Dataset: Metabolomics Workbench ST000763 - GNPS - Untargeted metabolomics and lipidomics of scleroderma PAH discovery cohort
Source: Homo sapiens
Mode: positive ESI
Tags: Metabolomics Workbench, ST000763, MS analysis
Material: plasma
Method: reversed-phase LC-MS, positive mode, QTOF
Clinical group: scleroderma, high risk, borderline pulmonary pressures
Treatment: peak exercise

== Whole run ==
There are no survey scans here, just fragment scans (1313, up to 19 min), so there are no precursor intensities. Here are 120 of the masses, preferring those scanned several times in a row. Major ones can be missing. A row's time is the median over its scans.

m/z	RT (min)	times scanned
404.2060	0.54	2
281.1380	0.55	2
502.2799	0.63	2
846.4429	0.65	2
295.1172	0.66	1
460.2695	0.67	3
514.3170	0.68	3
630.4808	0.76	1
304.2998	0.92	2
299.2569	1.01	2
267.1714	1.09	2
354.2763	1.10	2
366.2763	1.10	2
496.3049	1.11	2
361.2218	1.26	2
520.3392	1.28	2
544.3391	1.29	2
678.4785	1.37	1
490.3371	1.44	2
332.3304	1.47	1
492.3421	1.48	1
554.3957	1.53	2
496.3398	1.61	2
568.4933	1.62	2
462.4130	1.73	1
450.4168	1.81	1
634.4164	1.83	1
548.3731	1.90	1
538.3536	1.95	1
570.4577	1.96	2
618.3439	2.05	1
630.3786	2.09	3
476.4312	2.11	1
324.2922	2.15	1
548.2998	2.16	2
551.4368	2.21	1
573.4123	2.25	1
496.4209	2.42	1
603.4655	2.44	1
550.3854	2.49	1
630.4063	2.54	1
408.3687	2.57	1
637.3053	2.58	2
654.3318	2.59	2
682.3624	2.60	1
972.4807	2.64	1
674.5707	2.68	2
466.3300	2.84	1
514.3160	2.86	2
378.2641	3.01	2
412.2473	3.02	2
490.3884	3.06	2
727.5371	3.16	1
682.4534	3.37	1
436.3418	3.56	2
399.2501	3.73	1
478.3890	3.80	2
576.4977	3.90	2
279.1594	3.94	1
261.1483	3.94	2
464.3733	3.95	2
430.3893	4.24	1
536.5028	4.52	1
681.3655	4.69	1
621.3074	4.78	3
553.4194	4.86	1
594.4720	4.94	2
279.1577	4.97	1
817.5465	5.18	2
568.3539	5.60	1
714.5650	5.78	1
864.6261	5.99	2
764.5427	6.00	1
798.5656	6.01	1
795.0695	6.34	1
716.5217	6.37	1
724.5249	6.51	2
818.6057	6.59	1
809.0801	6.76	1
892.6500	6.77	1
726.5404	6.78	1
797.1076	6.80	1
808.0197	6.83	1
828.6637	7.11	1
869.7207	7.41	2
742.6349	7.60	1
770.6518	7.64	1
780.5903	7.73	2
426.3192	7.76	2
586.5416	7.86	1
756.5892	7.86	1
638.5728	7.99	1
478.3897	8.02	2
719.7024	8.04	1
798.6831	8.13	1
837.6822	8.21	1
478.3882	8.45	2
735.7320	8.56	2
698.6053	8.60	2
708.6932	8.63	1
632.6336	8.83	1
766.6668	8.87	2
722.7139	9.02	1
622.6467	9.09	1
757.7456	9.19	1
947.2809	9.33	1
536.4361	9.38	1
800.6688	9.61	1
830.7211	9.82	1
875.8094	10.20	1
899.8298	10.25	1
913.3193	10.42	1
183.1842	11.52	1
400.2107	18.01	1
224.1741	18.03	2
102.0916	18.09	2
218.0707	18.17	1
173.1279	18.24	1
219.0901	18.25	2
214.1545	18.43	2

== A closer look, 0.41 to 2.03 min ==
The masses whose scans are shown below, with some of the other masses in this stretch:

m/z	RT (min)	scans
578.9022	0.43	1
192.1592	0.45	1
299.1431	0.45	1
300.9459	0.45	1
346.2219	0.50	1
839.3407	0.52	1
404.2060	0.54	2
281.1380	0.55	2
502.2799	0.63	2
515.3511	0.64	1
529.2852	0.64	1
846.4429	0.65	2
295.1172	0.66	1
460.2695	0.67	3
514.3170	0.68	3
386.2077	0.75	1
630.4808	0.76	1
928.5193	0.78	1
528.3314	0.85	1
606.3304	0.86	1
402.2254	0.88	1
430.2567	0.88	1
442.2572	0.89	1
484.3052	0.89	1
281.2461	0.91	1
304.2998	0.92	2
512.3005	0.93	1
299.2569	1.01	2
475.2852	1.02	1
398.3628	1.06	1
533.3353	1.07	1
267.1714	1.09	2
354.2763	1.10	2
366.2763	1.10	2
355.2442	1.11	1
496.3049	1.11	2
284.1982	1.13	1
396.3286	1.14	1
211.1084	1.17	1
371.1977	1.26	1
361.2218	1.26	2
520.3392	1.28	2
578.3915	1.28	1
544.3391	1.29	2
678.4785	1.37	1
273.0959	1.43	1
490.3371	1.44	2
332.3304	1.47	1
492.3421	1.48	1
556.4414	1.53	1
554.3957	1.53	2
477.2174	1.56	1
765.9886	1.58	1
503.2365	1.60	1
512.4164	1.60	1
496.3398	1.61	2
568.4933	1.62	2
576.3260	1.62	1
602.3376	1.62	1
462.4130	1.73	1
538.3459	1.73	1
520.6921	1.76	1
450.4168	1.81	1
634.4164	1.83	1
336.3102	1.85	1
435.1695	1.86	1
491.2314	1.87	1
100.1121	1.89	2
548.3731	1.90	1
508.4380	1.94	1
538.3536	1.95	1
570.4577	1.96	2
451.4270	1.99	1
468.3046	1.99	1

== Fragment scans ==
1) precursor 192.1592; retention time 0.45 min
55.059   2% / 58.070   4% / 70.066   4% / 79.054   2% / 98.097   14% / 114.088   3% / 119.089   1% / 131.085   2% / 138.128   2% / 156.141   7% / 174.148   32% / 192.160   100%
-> Formula C9H21NO3, ion [M+H]+. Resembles Triisopropanolamine (CC(O)CN(CC(C)O)CC(C)O) but not peak for peak; possibly an isomer.
Peak assignments:
- 98.097 = C6H12N+
- 138.128 = C9H16N+ loss of 3 H2O
- 174.148 = C9H20NO2+ loss of H2O
- 192.160 = C9H22NO3+ precursor

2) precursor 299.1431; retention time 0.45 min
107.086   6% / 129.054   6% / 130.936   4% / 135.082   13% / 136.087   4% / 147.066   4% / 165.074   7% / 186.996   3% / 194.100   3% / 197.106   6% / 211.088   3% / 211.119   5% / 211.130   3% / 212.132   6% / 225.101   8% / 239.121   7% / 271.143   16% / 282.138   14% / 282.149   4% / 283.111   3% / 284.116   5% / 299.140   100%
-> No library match. No formula scored well. Low-mass fragments fit 107.086 C8H11+.

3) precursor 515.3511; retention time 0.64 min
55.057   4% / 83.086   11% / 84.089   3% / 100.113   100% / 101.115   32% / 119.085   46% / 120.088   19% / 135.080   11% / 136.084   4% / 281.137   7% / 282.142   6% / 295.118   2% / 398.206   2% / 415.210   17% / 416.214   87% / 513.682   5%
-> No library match. No formula scored well. Low-mass fragments fit 119.085 C9H11+, 100.113 C6H14N+, 83.086 C6H11+.

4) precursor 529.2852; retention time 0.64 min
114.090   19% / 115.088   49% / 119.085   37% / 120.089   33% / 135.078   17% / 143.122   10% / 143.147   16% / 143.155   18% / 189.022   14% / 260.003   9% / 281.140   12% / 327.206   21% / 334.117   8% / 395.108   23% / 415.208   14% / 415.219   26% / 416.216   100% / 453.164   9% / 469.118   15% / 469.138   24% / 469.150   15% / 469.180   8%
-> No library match. No formula scored well. Low-mass fragments fit 143.155 C8H19N2+.

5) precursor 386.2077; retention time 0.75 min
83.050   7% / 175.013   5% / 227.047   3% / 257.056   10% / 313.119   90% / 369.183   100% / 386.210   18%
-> Ion formula probably C19H33NO5P+. Estimated probability 0.57.
Peak assignments:
- 257.056 = C11H14O5P+ loss of C8H19N
- 313.119 = C15H22O5P+ loss of C4H11N
- 369.183 = C19H30O5P+ loss of NH3
- 386.210 = C19H33NO5P+ precursor

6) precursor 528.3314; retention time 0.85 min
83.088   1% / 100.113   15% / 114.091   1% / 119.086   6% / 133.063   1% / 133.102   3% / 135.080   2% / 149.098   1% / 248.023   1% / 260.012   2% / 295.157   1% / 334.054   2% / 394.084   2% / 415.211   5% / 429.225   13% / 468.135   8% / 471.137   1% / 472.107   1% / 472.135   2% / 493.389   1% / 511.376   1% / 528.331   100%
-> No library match. No formula scored well. Low-mass fragments fit 133.102 C10H13+, 119.086 C9H11+, 100.113 C6H14N+.

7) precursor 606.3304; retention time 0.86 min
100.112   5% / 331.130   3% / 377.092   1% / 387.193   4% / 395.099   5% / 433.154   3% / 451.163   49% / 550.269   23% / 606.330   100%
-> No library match. Candidate ion formulas, none certain: C29H52NO10S+ 0.26. Losses from the precursor: C4H8 to 550.269. Low-mass fragments fit 100.112 C6H14N+.

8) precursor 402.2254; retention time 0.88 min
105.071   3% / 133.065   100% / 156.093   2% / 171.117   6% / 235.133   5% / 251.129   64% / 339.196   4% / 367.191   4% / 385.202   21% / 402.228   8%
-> Ion formula probably C23H32NO5+. Estimated probability 0.67.
Peak assignments:
- 133.065 = C9H9O+
- 171.117 = C13H15+
- 235.133 = C14H19O3+ loss of C9H13NO2
- 251.129 = C14H19O4+ loss of C9H13NO
- 385.202 = C23H29O5+ loss of NH3
- 402.228 = C23H32NO5+ precursor

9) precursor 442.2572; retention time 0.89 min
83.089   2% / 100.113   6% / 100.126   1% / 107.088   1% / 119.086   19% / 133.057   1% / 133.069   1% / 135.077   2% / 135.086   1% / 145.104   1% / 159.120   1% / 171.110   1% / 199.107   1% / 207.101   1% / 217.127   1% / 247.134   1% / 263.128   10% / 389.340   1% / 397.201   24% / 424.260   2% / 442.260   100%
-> Ion formula probably C26H36NO5+. Estimated probability 0.56.
Peak assignments:
- 100.113 = C6H14N+
- 119.086 = C9H11+
- 207.101 = C12H15O3+
- 263.128 = C15H19O4+ loss of C11H17NO
- 397.201 = C24H29O5+ loss of C2H7N
- 442.260 = C26H36NO5+ precursor

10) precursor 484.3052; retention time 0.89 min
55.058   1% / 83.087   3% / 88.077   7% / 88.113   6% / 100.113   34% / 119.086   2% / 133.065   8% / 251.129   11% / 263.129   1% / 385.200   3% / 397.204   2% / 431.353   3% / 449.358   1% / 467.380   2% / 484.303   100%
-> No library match. Candidate ion formulas, none certain: C29H42NO5+ 0.52. If right, neutral C29H41NO5, [M+H]+. Assuming C29H42NO5+: peaks explained: 385.200 C23H29O5+, 251.129 C14H19O4+, 133.065 C9H9O+, 119.086 C9H11+, 100.113 C6H14N+, 88.113 C5H14N+.

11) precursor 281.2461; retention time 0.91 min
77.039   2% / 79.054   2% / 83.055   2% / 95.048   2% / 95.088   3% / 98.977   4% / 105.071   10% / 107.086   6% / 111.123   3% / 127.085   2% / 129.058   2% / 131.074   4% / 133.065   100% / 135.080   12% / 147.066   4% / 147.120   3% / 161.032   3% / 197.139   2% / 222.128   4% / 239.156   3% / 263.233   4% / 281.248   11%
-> Composition C18H33O2+; not identified further. This scan alone may not settle the call.

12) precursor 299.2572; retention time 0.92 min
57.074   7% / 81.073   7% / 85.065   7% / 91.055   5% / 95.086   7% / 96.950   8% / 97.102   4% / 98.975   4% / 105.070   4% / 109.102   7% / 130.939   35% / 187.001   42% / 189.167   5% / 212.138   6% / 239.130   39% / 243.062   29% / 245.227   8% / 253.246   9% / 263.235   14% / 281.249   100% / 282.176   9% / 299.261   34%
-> Composition C18H35O3+; not identified further. This scan alone may not settle the call.

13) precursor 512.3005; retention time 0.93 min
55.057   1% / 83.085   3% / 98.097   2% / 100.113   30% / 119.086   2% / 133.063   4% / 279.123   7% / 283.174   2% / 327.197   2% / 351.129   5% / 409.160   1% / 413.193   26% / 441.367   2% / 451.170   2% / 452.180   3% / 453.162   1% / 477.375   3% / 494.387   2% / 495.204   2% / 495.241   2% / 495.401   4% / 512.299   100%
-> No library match. No formula scored well. Low-mass fragments fit 119.086 C9H11+, 100.113 C6H14N+, 98.097 C6H12N+, 83.085 C6H11+.

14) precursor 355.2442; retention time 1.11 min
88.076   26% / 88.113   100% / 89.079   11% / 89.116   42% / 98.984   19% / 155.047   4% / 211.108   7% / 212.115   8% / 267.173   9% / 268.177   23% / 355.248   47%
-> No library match. No formula scored well. Low-mass fragments fit 88.113 C5H14N+, 88.076 C4H10NO+.

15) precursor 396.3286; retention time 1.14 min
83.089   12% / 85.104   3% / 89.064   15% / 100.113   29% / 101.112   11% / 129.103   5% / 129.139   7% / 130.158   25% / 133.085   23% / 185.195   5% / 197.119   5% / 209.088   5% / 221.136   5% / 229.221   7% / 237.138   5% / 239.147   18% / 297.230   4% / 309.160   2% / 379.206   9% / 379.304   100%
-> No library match. No formula scored well. Losses from the precursor: NH3 to 379.304. Low-mass fragments fit 129.139 C7H17N2+, 129.103 C6H13N2O+, 100.113 C6H14N+.

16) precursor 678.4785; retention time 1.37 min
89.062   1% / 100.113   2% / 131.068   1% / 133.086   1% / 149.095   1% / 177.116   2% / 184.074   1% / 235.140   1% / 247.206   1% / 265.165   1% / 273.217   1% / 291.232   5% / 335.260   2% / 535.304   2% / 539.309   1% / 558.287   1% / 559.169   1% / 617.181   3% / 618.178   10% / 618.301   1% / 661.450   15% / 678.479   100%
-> Tentatively CCCCCCCCCc1ccc(OCCOCCOCCOCCOCCOCCOCCOCCOCCOCCO)cc1 or a related isomer (C35H64O11, [M+NH4]+). Estimated probability 0.50.
Peak assignments:
- 133.086 = C6H13O3+
- 149.095 = C10H13O+
- 177.116 = C11H15NO+•
- 247.206 = C17H27O+
- 265.165 = C12H25O6+
- 291.232 = C19H31O2+
- 661.450 = C35H65O11+ loss of NH3
- 678.479 = C35H68NO11+ precursor
Candidates for C35H64O11 [M+NH4]+, with the chance of each:
- CCCCCCCCCc1ccc(OCCOCCOCCOCCOCCOCCOCCOCCOCCOCCO)cc1, p=0.42
- CCCCCCCCCc1ccccc1OCCOCCOCCOCCOCCOCCOCCOCCOCCOCCO, p=0.10
- CCCCCCC(C)(C)c1ccc(OCCOCCOCCOCCOCCOCCOCCOCCOCCOCCO)cc1, p=0.06
- CCC(C)CCC(CC)c1ccc(OCCOCCOCCOCCOCCOCCOCCOCCOCCOCCO)cc1, p=0.05
- CC(C)CCCCCCc1ccc(OCCOCCOCCOCCOCCOCCOCCOCCOCCOCCO)cc1, p=0.04
- something else, p=0.33

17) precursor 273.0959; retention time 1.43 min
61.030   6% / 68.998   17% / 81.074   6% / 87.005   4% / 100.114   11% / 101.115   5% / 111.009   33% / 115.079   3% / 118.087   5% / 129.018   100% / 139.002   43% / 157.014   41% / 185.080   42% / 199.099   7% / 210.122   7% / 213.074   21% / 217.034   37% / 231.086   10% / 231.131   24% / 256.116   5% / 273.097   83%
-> Ion formula probably C12H17O7+. This scan alone may not settle the call. Estimated probability 0.70.
Peak assignments:
- 68.998 = C3HO2+
- 111.009 = C5H3O3+ loss of C7H14O4
- 129.018 = C5H5O4+ loss of C7H12O3
- 157.014 = C6H5O5+ loss of C6H12O2
- 217.034 = C8H9O7+ loss of C4H8
- 231.086 = C10H15O6+ loss of C2H2O
- 273.097 = C12H17O7+ precursor

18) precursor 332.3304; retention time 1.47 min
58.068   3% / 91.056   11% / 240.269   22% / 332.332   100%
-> Likely Benzyl-dimethyl-tetradecylammonium, CCCCCCCCCCCCCC[N+](C)(C)Cc1ccccc1 or a close isomer (C23H42N, [M]+). This scan alone may not settle the call. Estimated probability 0.90.
Peak assignments:
- 240.269 = C16H34N+ loss of C7H8
- 332.332 = C23H42N+ precursor

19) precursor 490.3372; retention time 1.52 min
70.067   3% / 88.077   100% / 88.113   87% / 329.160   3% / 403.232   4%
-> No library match. Candidate ion formulas, none certain: C25H48NO8+ 0.59. Assuming C25H48NO8+: assigned ions: 403.232 C20H35O8+, 88.113 C5H14N+, 88.077 C4H10NO+.

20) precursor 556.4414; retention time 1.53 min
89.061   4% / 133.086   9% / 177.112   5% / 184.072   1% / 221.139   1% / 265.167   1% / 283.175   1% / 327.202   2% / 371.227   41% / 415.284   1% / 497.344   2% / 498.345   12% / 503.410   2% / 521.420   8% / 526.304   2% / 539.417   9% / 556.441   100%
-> Tentatively Octaethylene glycol monododecyl ether, CCCCCCCCCCCCOCCOCCOCCOCCOCCOCCOCCOCCO or a related isomer (C28H58O9, [M+NH4]+). Estimated probability 0.60.
Peak assignments:
- 133.086 = C6H13O3+
- 177.112 = C8H17O4+
- 327.202 = C14H31O8+
- 371.227 = C16H35O9+ loss of C12H27N
- 539.417 = C28H59O9+ loss of NH3
- 556.441 = C28H62NO9+ precursor

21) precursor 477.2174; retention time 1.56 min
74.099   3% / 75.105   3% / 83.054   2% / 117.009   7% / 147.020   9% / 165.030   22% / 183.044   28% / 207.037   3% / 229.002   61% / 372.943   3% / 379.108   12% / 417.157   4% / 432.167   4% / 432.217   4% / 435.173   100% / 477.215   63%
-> Ion formula probably C22H39O7P2+. Estimated probability 0.74.
Peak assignments:
- 147.020 = C5H8O3P+
- 183.044 = C12H7O2+
- 229.002 = C5H11O6P2+
- 379.108 = C15H25O7P2+ loss of C7H14
- 417.157 = C19H31O6P2+ loss of C3H8O
- 435.173 = C19H33O7P2+ loss of C3H6
- 477.215 = C22H39O7P2+ precursor

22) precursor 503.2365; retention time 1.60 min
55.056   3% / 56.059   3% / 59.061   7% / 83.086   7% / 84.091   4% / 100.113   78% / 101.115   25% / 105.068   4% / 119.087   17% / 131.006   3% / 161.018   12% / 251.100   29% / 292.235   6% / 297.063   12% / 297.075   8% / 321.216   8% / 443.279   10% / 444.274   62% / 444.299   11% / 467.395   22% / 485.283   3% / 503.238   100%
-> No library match. No formula scored well. Low-mass fragments fit 119.087 C9H11+, 83.086 C6H11+, 59.061 C2H7N2+.

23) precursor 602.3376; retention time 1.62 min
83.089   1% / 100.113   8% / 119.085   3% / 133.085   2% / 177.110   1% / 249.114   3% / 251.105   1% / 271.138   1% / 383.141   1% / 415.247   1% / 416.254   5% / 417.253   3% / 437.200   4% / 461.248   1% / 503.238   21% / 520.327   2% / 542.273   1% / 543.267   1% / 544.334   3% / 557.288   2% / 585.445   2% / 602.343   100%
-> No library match. No formula scored well. Low-mass fragments fit 119.085 C9H11+, 100.113 C6H14N+.

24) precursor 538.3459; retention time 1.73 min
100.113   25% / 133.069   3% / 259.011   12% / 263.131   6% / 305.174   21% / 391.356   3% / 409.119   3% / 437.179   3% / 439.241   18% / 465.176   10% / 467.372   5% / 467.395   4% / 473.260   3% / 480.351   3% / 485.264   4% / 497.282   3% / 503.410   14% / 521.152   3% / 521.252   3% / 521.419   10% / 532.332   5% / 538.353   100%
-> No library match. No formula scored well. Low-mass fragments fit 100.113 C6H14N+.

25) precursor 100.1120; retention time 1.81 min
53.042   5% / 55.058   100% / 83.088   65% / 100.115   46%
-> Composition C6H14N+; not identified further. This scan alone may not settle the call.

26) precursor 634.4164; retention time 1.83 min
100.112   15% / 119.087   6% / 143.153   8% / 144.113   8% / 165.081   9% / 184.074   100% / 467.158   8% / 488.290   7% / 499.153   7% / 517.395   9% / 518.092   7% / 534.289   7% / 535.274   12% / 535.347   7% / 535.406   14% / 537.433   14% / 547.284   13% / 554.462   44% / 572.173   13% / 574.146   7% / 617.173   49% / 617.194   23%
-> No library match. No formula scored well. Losses from the precursor: SO3 to 554.462. Low-mass fragments fit 144.113 C6H14N3O+, 100.112 C6H14N+.

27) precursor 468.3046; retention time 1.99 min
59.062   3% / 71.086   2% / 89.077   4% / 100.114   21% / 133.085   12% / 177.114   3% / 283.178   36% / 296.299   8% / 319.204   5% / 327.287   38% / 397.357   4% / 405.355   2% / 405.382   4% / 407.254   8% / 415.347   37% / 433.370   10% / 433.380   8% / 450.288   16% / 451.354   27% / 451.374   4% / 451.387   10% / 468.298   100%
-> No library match. No formula scored well. Losses from the precursor: C2H8NO4P to 327.287. Low-mass fragments fit 71.086 C5H11+.

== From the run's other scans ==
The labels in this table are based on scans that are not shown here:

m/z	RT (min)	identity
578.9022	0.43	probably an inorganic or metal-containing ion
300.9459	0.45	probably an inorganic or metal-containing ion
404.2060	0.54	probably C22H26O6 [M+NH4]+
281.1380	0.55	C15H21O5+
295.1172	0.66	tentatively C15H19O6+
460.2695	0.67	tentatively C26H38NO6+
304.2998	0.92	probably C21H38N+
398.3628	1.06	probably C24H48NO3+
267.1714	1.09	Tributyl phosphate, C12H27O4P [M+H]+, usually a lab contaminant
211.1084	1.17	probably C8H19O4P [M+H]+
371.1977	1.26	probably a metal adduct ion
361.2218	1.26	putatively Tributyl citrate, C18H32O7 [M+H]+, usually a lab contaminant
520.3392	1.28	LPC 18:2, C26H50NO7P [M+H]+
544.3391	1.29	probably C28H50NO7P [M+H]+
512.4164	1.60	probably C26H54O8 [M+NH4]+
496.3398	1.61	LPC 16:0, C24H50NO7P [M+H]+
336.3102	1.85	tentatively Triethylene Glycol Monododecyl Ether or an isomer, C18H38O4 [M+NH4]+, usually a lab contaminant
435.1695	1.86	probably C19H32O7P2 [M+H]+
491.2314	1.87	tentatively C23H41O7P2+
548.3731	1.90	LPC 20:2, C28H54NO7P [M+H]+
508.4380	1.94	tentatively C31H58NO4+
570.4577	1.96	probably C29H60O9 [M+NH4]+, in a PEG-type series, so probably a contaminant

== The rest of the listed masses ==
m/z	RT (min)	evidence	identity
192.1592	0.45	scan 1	tentatively Triisopropanolamine or an isomer, C9H21NO3 [M+H]+, usually a lab contaminant
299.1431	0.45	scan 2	not assigned
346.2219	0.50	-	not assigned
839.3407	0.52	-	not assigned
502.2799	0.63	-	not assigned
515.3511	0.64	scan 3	not assigned
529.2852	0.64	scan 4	not assigned
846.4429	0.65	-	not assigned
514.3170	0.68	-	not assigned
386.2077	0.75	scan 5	tentatively C19H33NO5P+
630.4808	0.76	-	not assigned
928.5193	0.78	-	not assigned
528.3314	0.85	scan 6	not assigned
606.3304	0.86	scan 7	not assigned
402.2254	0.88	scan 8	tentatively C23H32NO5+
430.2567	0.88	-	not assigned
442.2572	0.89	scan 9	tentatively C26H36NO5+
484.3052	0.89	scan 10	not assigned
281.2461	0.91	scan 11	probably C18H33O2+
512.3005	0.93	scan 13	not assigned
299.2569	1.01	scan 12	probably C18H35O3+
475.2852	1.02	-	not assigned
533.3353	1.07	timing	probably [2M+H]+ of the molecule that gives 267.1714 (Tributyl phosphate), usually a lab contaminant
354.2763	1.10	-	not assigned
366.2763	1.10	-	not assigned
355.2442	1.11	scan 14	not assigned
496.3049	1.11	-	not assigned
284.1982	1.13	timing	probably [M+NH4]+ of the molecule that gives 267.1714 (Tributyl phosphate), usually a lab contaminant
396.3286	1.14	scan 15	not assigned
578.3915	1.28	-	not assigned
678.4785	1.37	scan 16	tentatively CCCCCCCCCc1ccc(OCCOCCOCCOCCOCCOCCOCCOCCOCCOCCO)cc1 or an isomer, C35H64O11 [M+NH4]+, usually a lab contaminant
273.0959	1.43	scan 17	tentatively C12H17O7+
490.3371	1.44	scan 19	not assigned
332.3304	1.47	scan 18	likely Benzyl-dimethyl-tetradecylammonium or an isomer, C23H42N [M]+, usually a lab contaminant
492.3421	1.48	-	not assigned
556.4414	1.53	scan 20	tentatively Octaethylene glycol monododecyl ether or an isomer, C28H58O9 [M+NH4]+, usually a lab contaminant
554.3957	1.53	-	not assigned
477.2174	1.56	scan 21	tentatively C22H39O7P2+
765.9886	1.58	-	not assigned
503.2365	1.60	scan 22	not assigned
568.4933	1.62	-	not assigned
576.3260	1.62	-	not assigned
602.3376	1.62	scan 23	not assigned
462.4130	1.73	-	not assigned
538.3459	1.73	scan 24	not assigned
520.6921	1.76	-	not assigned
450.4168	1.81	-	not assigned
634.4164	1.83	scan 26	not assigned
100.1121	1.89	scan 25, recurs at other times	probably C6H14N+ (perhaps background, or a peak's tail)
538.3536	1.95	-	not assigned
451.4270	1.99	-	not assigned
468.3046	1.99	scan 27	not assigned

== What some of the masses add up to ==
- At 1.09 min, 3 masses probably come from one molecule, Tributyl phosphate (C12H27O4P), usually a lab contaminant: 267.1714 [M+H]+, 284.1982 [M+NH4]+ and 533.3353 [2M+H]+.